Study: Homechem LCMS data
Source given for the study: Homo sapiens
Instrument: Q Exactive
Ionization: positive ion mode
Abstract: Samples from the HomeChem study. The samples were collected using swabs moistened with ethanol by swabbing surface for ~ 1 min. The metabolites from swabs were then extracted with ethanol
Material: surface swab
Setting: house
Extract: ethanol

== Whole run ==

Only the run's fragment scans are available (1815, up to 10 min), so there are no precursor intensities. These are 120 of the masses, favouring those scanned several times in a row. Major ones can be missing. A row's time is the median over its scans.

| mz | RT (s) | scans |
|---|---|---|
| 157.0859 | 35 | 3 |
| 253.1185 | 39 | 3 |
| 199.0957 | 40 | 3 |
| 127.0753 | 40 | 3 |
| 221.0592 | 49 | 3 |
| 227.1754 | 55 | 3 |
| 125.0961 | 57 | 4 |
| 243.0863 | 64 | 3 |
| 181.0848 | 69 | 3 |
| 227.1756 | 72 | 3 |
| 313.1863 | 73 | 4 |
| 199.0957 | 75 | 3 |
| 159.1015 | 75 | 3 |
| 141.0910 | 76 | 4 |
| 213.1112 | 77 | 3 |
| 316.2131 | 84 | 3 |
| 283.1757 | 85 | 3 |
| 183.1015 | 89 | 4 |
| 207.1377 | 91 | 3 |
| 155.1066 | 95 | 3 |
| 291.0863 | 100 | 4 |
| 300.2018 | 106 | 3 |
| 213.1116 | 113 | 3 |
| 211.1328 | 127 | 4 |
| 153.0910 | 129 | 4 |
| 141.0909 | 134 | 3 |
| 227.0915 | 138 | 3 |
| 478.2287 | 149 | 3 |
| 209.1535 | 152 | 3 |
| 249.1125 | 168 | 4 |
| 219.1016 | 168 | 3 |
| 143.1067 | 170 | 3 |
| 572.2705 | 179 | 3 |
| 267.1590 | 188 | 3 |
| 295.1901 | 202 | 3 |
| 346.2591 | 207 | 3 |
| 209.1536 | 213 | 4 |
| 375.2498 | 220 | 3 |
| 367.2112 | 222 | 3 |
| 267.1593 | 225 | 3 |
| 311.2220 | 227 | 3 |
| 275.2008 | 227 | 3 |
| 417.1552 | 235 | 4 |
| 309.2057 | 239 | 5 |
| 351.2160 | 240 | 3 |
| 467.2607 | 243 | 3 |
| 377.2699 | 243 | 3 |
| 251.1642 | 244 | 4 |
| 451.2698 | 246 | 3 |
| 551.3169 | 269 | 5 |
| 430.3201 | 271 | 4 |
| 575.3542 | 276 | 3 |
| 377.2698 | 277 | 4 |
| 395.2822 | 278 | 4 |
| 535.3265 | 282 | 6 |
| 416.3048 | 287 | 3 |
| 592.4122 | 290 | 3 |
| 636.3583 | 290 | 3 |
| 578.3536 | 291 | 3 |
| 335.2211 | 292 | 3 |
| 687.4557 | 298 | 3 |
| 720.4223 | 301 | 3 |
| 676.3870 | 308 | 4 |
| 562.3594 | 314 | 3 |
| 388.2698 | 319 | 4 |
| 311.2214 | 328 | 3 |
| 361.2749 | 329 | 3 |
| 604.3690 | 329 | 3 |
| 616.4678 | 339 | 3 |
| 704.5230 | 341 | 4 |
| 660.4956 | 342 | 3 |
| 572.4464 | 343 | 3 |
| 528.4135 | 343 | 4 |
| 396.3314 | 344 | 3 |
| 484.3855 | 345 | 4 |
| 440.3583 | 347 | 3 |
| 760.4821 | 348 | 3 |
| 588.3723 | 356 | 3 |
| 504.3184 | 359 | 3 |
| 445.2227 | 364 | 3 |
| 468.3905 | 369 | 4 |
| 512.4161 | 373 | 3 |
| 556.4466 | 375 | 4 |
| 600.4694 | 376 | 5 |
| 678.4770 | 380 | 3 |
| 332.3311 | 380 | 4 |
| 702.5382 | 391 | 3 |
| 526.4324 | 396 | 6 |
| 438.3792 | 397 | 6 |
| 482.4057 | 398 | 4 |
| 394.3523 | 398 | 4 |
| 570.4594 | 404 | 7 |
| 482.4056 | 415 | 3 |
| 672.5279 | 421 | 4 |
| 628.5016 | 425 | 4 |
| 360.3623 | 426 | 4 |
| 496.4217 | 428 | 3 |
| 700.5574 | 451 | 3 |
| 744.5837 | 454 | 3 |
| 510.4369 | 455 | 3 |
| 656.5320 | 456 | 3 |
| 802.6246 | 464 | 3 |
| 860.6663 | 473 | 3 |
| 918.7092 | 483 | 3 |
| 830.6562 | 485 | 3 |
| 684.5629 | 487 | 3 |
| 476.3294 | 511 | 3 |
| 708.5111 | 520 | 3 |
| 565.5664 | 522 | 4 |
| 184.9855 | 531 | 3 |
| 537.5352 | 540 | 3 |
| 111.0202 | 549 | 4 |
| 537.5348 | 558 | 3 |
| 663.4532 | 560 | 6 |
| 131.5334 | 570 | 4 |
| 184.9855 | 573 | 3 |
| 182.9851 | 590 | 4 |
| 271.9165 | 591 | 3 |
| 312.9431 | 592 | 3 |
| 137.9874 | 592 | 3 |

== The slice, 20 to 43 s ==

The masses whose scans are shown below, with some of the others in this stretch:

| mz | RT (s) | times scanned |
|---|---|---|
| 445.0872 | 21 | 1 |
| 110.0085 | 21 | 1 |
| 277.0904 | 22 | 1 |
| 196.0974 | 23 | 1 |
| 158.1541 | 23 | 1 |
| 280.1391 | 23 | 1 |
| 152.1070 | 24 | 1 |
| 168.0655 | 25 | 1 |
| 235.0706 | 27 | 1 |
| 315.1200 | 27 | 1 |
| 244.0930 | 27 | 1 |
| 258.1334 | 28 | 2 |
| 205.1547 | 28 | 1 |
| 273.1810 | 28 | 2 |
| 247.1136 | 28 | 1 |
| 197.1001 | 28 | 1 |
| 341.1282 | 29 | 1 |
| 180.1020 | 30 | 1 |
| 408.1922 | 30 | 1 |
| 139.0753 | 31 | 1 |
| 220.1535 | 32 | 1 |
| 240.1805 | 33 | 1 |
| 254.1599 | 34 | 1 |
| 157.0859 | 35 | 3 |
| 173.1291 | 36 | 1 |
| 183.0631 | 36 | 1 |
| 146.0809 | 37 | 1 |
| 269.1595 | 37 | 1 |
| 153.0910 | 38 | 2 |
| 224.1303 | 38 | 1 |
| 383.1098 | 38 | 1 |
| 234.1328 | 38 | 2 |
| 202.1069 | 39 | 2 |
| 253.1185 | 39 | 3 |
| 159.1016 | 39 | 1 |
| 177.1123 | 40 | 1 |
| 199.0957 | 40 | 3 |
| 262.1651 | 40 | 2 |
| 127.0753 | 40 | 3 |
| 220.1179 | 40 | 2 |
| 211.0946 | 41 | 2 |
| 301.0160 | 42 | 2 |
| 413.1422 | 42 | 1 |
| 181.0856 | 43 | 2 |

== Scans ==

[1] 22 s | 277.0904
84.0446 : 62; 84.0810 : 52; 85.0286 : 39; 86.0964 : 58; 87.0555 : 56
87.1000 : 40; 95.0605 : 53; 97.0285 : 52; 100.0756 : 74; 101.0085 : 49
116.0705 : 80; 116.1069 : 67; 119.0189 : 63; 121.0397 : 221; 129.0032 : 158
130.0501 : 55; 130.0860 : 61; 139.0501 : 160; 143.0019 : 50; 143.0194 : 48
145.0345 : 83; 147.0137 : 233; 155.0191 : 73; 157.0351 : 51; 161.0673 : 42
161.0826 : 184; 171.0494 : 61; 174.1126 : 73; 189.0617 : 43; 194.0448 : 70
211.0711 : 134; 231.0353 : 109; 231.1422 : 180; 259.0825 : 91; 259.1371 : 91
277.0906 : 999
The ion at 139.0501 would be the monomer if this is a proton-bound dimer. Fragments with one fitting formula: 139.0501 C6H7N2O2+, 130.0860 C6H12NO2+, 130.0501 C5H8NO3+, 116.0705 C5H10NO2+, 100.0756 C5H10NO+, 97.0285 C5H5O2+, 95.0605 C5H7N2+, 87.0555 C3H7N2O+, 86.0964 C5H12N+, 85.0286 C4H5O2+, 84.0810 C5H10N+, 84.0446 C4H6NO+. Possible markers: 86.0964 (leucine or isoleucine immonium), 84.0810 (lysine or pipecolate immonium), 84.0446 (glutamate or glutamine fragment). Formula: undetermined. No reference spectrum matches.

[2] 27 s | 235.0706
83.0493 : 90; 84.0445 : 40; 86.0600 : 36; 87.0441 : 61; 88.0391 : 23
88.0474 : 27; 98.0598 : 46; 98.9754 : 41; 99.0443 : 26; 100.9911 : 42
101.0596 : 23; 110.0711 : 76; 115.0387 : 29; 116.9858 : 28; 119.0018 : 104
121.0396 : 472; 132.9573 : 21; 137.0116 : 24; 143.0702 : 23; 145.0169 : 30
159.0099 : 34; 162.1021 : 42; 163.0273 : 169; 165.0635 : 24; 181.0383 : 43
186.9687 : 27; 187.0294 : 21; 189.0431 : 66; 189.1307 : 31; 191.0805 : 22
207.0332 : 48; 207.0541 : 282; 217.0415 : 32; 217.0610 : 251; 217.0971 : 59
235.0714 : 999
Tentative composition C11H11N2O4+. This scan alone may not settle the call.
Peak formulas, by exact mass:
  235.0714 = C11H11N2O4+ (precursor)
  217.0610 = C11H9N2O3+ (H2O lost)
  191.0805 = C10H11N2O2+ (CO2 lost)
  163.0273 = C8H5NO3+•
  121.0396 = C6H5N2O+
  115.0387 = C5H7O3+
  99.0443 = C5H7O2+
  98.0598 = C5H8NO+
  88.0391 = C3H6NO2+
  87.0441 = C4H7O2+
  84.0445 = C4H6NO+
  83.0493 = C5H7O+

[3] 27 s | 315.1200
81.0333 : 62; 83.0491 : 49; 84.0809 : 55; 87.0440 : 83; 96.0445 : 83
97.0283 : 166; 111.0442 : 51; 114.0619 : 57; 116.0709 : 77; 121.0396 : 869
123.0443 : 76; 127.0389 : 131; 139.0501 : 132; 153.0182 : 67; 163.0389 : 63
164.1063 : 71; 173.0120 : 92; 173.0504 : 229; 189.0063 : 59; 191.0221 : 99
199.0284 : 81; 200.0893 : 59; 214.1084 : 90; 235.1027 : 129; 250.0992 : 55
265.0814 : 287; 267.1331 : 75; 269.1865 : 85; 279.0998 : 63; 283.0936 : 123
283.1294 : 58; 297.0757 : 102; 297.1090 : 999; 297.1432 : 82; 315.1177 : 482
Mass differences fit H2O to 297.1090, CH4O to 283.0936. Tentative formulas, best first: C14H15N6O3+, score 0.69. If right, neutral C14H14N6O3, [M+H]+. If C14H15N6O3+: assigned product ions: 297.1090 C14H13N6O2+, 283.0936 C13H11N6O2+, 279.0998 C14H11N6O+, 214.1084 C11H12N5+, 163.0389 C9H7O3+, 139.0501 C6H7N2O2+, 127.0389 C6H7O3+, 121.0396 C6H5N2O+, 116.0709 C5H10NO2+, 111.0442 C6H7O2+, 97.0283 C5H5O2+, 96.0445 C5H6NO+, 87.0440 C4H7O2+, 84.0809 C5H10N+, 83.0491 C5H7O+, 81.0333 C5H5O+. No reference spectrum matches.

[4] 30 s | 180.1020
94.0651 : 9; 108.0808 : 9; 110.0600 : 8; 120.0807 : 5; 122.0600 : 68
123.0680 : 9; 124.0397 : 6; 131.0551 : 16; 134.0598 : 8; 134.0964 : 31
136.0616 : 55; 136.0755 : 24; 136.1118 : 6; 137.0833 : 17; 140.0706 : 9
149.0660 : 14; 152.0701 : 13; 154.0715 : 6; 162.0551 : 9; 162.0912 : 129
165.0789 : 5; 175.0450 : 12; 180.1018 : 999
C10H14NO2+; most likely C10H13NO2 as [M+H]+. No structure assigned.
Peak formulas, by exact mass:
  180.1018 = C10H14NO2+ (precursor)
  162.0912 = C10H12NO+ (H2O lost)
  152.0701 = C8H10NO2+ (C2H4 lost)
  140.0706 = C7H10NO2+ (C3H4 lost)
  137.0833 = C8H11NO+•
  136.1118 = C9H14N+ (CO2 lost)
  136.0755 = C8H10NO+ (C2H4O lost)
  134.0964 = C9H12N+ (CH2O2 lost)
  134.0598 = C8H8NO+ (C2H6O lost)
  124.0397 = C6H6NO2+ (C4H8 lost)
  122.0600 = C7H8NO+ (C3H6O lost)
  120.0807 = C8H10N+ (C2H4O2 lost)
  110.0600 = C6H8NO+ (C4H6O lost)
  108.0808 = C7H10N+ (C3H4O2 lost)
  94.0651 = C6H8N+ (C4H6O2 lost)
Candidates for C10H13NO2 [M+H]+, with the chance of each:
  Maltoxazine, O=C1CCC2=C1N1CCCC1OC2 (0.06)
  CC(O)=C1CC(=O)C2=C1CCCN2 (0.04)
  other (0.90)

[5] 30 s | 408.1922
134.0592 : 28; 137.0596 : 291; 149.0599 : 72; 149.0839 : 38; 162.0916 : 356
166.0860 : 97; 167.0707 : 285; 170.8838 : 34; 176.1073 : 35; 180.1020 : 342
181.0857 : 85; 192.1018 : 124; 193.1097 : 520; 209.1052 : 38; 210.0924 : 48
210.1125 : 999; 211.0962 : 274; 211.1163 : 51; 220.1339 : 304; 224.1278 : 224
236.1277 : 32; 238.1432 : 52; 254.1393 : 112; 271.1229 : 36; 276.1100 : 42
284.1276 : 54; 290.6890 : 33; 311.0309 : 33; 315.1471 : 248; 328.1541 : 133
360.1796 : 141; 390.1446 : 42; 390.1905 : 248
Tentative formulas, best first: C23H26N3O4+, score 0.66. If right, neutral C23H25N3O4, [M+H]+. If C23H26N3O4+: assigned product ions: 328.1541 C19H22NO4+, 284.1276 C17H18NO3+, 254.1393 C13H20NO4+, 238.1432 C13H20NO3+, 224.1278 C12H18NO3+, 220.1339 C13H18NO2+, 211.0962 C11H15O4+, 210.1125 C11H16NO3+, 192.1018 C11H14NO2+, 181.0857 C10H13O3+, 180.1020 C10H14NO2+, 167.0707 C9H11O3+, 166.0860 C9H12NO2+, 162.0916 C10H12NO+, 149.0599 C9H9O2+, 137.0596 C8H9O2+. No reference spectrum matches.

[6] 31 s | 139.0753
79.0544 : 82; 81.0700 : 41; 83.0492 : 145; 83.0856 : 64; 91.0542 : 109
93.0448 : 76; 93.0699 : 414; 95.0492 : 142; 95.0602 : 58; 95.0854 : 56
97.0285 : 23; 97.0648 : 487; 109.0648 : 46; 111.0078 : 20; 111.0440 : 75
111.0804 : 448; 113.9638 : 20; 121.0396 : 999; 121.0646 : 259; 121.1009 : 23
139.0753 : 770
The ion is C8H11O2+.
Peak formulas, by exact mass:
  139.0753 = C8H11O2+ (precursor)
  121.0646 = C8H9O+ (H2O lost)
  111.0804 = C7H11O+ (CO lost)
  111.0440 = C6H7O2+ (C2H4 lost)
  109.0648 = C7H9O+ (CH2O lost)
  97.0648 = C6H9O+ (C2H2O lost)
  95.0854 = C7H11+ (CO2 lost)
  95.0492 = C6H7O+ (C2H4O lost)
  93.0699 = C7H9+ (CH2O2 lost)
  91.0542 = C7H7+ (CH4O2 lost)
  83.0856 = C6H11+ (C2O2 lost)
  83.0492 = C5H7O+ (C3H4O lost)
  81.0700 = C6H9+ (C2H2O2 lost)
  79.0544 = C6H7+ (C2H4O2 lost)

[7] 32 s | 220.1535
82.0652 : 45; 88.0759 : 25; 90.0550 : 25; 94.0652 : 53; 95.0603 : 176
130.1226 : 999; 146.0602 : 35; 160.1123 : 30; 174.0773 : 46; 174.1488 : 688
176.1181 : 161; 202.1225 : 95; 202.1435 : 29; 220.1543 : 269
C10H22NO4+; most likely C10H21NO4 as [M+H]+. No structure assigned. Class: Carboxylic acids and derivatives.
Peak formulas, by exact mass:
  220.1543 = C10H22NO4+ (precursor)
  174.1488 = C9H20NO2+ (CH2O2 lost)
  130.1226 = C7H16NO+ (C3H6O3 lost)
  94.0652 = C6H8N+
  82.0652 = C5H8N+
Candidates for C10H21NO4 [M+H]+, with the chance of each:
  CC(C)CC(C(=O)O)N(CCO)CCO (in silico) (0.13)
  CCC(C)C(C(=O)O)N(CCO)CCO (in silico) (0.04)
  other (0.83)

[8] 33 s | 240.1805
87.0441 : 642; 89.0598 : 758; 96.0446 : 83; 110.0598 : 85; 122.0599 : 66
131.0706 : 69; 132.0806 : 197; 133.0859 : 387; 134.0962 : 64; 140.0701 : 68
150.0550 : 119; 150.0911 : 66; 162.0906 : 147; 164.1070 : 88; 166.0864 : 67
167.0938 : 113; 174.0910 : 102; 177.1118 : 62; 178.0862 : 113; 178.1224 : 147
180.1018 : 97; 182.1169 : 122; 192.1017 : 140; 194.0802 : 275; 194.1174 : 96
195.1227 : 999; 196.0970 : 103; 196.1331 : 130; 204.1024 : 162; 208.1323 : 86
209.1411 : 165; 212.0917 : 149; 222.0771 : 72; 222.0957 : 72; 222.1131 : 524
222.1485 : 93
Tentative composition C10H26NO5+.

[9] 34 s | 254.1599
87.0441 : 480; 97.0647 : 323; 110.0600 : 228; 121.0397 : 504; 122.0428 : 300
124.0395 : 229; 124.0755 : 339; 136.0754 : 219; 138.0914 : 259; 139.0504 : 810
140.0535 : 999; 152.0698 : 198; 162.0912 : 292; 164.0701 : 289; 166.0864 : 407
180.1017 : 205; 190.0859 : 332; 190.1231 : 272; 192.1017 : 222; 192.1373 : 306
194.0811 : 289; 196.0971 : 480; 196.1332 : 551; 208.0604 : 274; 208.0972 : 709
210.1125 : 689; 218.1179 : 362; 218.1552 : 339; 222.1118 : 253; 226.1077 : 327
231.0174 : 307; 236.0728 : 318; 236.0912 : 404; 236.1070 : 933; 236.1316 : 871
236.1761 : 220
Tentative composition C10H24NO6+. Another ion of the same compound would help confirm this.

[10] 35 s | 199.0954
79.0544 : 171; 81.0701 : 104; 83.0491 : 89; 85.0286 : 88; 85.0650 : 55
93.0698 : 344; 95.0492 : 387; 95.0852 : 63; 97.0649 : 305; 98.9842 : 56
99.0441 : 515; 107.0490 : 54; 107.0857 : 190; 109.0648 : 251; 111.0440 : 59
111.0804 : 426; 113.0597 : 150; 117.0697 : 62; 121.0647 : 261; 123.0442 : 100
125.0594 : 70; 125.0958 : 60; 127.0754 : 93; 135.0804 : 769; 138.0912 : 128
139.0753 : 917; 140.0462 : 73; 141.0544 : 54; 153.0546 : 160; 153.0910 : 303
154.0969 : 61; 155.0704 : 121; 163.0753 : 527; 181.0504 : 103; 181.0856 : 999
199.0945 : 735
Mass differences fit H2O to 181.0856, 2 H2O to 163.0753, C2H4O2 to 139.0753, CH2O2 + H2O to 135.0804. Fragments with one fitting formula: 155.0704 C8H11O3+, 153.0910 C9H13O2+, 153.0546 C8H9O3+, 141.0544 C7H9O3+, 138.0912 C8H12NO+, 135.0804 C9H11O+, 127.0754 C7H11O2+, 125.0958 C8H13O+, 125.0594 C7H9O2+, 123.0442 C7H7O2+, 121.0647 C8H9O+, 113.0597 C6H9O2+, 111.0804 C7H11O+, 111.0440 C6H7O2+, 109.0648 C7H9O+, 107.0857 C8H11+, 107.0490 C7H7O+, 99.0441 C5H7O2+, 97.0649 C6H9O+, 95.0852 C7H11+, 95.0492 C6H7O+, 93.0698 C7H9+, 85.0650 C5H9O+, 85.0286 C4H5O2+, 83.0491 C5H7O+, 81.0701 C6H9+, 79.0544 C6H7+. Formula: undetermined. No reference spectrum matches.

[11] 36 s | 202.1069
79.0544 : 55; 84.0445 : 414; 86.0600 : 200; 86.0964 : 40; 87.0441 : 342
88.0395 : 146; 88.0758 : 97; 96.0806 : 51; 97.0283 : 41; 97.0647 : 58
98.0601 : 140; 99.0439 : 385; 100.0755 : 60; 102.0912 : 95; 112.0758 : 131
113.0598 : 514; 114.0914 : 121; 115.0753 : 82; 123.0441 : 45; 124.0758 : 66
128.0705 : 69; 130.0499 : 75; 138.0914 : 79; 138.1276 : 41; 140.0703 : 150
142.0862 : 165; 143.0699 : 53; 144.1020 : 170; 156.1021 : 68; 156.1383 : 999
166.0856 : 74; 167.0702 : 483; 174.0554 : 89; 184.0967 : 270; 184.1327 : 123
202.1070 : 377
Tentative composition C9H16NO4+.
Peak formulas, by exact mass:
  202.1070 = C9H16NO4+ (precursor)
  184.0967 = C9H14NO3+ (H2O lost)
  167.0702 = C9H11O3+ (H2O + NH3 lost)
  166.0856 = C9H12NO2+ (2 H2O lost)
  156.1021 = C8H14NO2+ (CH2O2 lost)
  144.1020 = C7H14NO2+ (C2H2O2 lost)
  143.0699 = C7H11O3+ (C2H5NO lost)
  142.0862 = C7H12NO2+ (C2H4O2 lost)
  140.0703 = C7H10NO2+ (C2H6O2 lost)
  138.0914 = C8H12NO+ (CH2O2 + H2O lost)
  130.0499 = C5H8NO3+ (C4H8O lost)
  128.0705 = C6H10NO2+ (C3H6O2 lost)
  124.0758 = C7H10NO+ (C2H6O3 lost)
  123.0441 = C7H7O2+
  115.0753 = C6H11O2+ (C3H5NO2 lost)
  114.0914 = C6H12NO+ (C3H4O3 lost)
  113.0598 = C6H9O2+ (C3H7NO2 lost)
  112.0758 = C6H10NO+ (C3H6O3 lost)
  102.0912 = C5H12NO+
  100.0755 = C5H10NO+
  99.0439 = C5H7O2+
  98.0601 = C5H8NO+
  97.0647 = C6H9O+
  97.0283 = C5H5O2+
  96.0806 = C6H10N+
  88.0758 = C4H10NO+
  88.0395 = C3H6NO2+
  87.0441 = C4H7O2+
  86.0964 = C5H12N+
  86.0600 = C4H8NO+
  84.0445 = C4H6NO+
  79.0544 = C6H7+
Candidates for C9H15NO4 [M+H]+, with the chance of each:
  4-(4-oxopentanoylamino)butanoic acid, CC(=O)CCC(=O)NCCCC(=O)O (0.38)
  other (0.62)

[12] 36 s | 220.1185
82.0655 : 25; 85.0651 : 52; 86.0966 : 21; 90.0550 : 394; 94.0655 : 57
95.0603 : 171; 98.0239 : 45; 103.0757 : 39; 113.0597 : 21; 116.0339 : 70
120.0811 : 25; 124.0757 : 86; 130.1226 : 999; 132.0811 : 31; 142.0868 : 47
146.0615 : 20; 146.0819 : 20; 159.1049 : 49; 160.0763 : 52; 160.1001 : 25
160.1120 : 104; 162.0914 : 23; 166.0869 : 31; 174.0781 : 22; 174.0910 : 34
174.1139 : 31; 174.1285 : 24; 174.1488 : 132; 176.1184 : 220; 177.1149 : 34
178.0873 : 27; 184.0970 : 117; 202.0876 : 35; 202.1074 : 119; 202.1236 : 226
[M+H]+ of C9H17NO5; probably pantothenic acid, CC(C)(CO)C(O)C(=O)NCCC(=O)O or a near isomer.
Peak formulas, by exact mass:
  202.1074 = C9H16NO4+ (H2O lost)
  184.0970 = C9H14NO3+ (2 H2O lost)
  142.0868 = C7H12NO2+ (C2H6O3 lost)
  130.1226 = C7H16NO+ (C2H2O4 lost)
  124.0757 = C7H10NO+
  116.0339 = C4H6NO3+
  98.0239 = C4H4NO2+
  94.0655 = C6H8N+
  90.0550 = C3H8NO2+
  85.0651 = C5H9O+
Candidates for C9H17NO5 [M+H]+, with the chance of each:
  pantothenic acid, CC(C)(CO)C(O)C(=O)NCCC(=O)O (0.48)
  other (0.52)

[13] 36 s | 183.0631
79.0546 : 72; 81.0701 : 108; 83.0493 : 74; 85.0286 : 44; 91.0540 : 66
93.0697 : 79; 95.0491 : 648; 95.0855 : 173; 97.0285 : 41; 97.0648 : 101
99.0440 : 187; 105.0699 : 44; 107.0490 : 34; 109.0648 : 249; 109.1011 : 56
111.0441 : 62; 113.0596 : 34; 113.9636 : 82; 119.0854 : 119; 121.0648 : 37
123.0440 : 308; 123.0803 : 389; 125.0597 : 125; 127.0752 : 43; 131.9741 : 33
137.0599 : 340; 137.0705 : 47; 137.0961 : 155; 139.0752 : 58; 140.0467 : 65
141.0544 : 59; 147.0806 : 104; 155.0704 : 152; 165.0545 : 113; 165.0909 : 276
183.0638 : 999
C7H12NaO4+; most likely C7H12O4 as [M+Na]+. No structure assigned. Another ion of the same compound would help confirm this.
Peak formulas, by exact mass:
  183.0638 = C7H12NaO4+ (precursor)
  141.0544 = C7H9O3+
  125.0597 = C7H9O2+
  123.0440 = C7H7O2+
  113.0596 = C6H9O2+ (CH3NaO2 lost)
  111.0441 = C6H7O2+
  109.0648 = C7H9O+
  107.0490 = C7H7O+
  99.0440 = C5H7O2+ (C2H5NaO2 lost)
  97.0648 = C6H9O+ (CH3NaO3 lost)
  97.0285 = C5H5O2+
  95.0491 = C6H7O+
  91.0540 = C7H7+
  85.0286 = C4H5O2+ (C3H7NaO2 lost)
  83.0493 = C5H7O+
  81.0701 = C6H9+
  79.0546 = C6H7+

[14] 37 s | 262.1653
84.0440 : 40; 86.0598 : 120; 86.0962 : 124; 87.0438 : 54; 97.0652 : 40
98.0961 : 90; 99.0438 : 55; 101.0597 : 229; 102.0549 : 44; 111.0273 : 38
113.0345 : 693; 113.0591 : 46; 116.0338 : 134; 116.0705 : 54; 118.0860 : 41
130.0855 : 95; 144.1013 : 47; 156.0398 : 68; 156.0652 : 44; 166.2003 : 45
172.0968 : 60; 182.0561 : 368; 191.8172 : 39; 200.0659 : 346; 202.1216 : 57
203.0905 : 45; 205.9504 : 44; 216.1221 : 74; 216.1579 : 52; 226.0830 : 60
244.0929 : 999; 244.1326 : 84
Tentative composition C12H24NO5+. This scan alone may not settle the call. Some main peaks are unassigned, so the spectrum may be mixed.

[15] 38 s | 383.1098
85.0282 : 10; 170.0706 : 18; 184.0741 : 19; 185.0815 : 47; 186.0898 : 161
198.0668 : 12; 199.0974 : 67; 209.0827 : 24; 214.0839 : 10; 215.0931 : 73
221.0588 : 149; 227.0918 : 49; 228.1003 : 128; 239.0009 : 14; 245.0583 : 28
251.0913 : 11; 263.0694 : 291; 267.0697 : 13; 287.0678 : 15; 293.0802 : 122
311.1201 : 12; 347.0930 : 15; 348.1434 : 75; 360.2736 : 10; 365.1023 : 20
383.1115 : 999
Formula: undetermined. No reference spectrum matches.

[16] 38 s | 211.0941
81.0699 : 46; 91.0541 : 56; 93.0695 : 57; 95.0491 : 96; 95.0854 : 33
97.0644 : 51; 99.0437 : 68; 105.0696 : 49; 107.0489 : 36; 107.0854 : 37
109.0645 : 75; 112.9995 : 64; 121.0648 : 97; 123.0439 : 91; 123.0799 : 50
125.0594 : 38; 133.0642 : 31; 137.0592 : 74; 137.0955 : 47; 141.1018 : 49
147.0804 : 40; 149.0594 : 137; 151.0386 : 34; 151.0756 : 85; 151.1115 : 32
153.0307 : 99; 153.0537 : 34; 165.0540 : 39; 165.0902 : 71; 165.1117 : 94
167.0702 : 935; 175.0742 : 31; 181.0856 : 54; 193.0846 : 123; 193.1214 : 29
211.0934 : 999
The ion is C9H16NaO4+. This scan alone may not settle the call.

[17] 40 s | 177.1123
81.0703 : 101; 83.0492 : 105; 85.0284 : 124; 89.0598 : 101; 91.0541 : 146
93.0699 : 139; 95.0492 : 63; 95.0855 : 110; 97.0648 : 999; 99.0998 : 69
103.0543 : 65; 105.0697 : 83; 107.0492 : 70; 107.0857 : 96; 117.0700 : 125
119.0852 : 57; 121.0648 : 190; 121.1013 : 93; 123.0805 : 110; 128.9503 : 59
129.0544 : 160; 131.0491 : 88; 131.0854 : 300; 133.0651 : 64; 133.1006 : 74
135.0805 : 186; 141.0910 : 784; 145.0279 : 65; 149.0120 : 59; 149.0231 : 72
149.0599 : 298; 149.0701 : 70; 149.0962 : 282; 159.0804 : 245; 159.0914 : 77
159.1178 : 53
Mass differences fit 2 H2O to 141.0910, 3 H2O to 123.0805. Fragments with one fitting formula: 133.1006 C10H13+, 89.0598 C4H9O2+. Formula: undetermined. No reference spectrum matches.

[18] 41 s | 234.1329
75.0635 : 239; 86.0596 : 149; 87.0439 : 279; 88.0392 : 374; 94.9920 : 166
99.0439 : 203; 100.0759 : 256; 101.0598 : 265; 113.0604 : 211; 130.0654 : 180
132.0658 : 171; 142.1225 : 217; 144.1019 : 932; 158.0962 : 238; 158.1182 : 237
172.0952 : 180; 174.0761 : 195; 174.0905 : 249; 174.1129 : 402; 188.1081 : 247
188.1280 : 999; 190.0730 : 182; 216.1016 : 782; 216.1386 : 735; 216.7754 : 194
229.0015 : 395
The ion is C10H20NO5+. This scan alone may not settle the call.
Peak formulas, by exact mass:
  188.1280 = C9H18NO3+ (CH2O2 lost)
  174.1129 = C8H16NO3+ (C2H4O2 lost)
  174.0761 = C7H12NO4+ (C3H8O lost)
  158.1182 = C8H16NO2+ (C2H4O3 lost)
  144.1019 = C7H14NO2+ (C3H6O3 lost)
  142.1225 = C8H16NO+ (C2H4O4 lost)
  132.0658 = C5H10NO3+
  130.0654 = C9H8N+
  113.0604 = C6H9O2+
  101.0598 = C5H9O2+
  100.0759 = C5H10NO+
  99.0439 = C5H7O2+
  88.0392 = C3H6NO2+
  87.0439 = C4H7O2+
  86.0596 = C4H8NO+

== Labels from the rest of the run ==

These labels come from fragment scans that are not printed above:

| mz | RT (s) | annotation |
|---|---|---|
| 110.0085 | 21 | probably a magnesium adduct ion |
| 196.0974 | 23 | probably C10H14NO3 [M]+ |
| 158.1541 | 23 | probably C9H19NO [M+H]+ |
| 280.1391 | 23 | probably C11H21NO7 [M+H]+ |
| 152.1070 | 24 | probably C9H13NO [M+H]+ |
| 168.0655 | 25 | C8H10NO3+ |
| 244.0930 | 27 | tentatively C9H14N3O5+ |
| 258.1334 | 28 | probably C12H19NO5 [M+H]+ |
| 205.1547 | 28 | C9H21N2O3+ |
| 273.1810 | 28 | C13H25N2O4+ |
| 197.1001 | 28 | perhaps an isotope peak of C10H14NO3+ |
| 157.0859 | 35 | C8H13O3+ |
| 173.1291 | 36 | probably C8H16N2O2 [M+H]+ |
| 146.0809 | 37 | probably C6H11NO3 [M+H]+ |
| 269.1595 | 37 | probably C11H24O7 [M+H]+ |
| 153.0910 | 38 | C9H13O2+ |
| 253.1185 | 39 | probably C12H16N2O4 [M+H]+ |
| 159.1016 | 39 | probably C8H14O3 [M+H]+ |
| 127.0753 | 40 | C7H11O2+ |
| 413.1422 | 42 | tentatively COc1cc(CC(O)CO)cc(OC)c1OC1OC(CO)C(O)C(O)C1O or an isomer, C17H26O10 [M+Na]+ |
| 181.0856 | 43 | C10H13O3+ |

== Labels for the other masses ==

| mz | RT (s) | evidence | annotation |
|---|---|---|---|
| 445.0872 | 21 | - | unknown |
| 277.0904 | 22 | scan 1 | unknown |
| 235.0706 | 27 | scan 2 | tentatively C11H11N2O4+ |
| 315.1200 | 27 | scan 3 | unknown |
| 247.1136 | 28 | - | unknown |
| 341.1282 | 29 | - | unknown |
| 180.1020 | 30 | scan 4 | probably C10H13NO2 [M+H]+ |
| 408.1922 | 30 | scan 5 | unknown |
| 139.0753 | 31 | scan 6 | C8H11O2+ |
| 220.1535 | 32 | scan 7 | probably C10H21NO4 [M+H]+ |
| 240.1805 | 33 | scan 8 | tentatively C10H26NO5+ |
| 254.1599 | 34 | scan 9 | tentatively C10H24NO6+ |
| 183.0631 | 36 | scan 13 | probably C7H12O4 [M+Na]+ |
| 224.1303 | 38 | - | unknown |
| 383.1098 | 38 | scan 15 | unknown |
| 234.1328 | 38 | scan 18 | probably C10H20NO5+ |
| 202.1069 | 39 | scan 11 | tentatively C9H16NO4+ |
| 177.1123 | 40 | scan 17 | unknown |
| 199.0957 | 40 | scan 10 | unknown |
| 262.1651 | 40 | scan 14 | tentatively C12H24NO5+ (the spectrum may be mixed) |
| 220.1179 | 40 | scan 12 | likely pantothenic acid or an isomer, C9H17NO5 [M+H]+ |
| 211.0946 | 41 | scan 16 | probably C9H16NaO4+ |
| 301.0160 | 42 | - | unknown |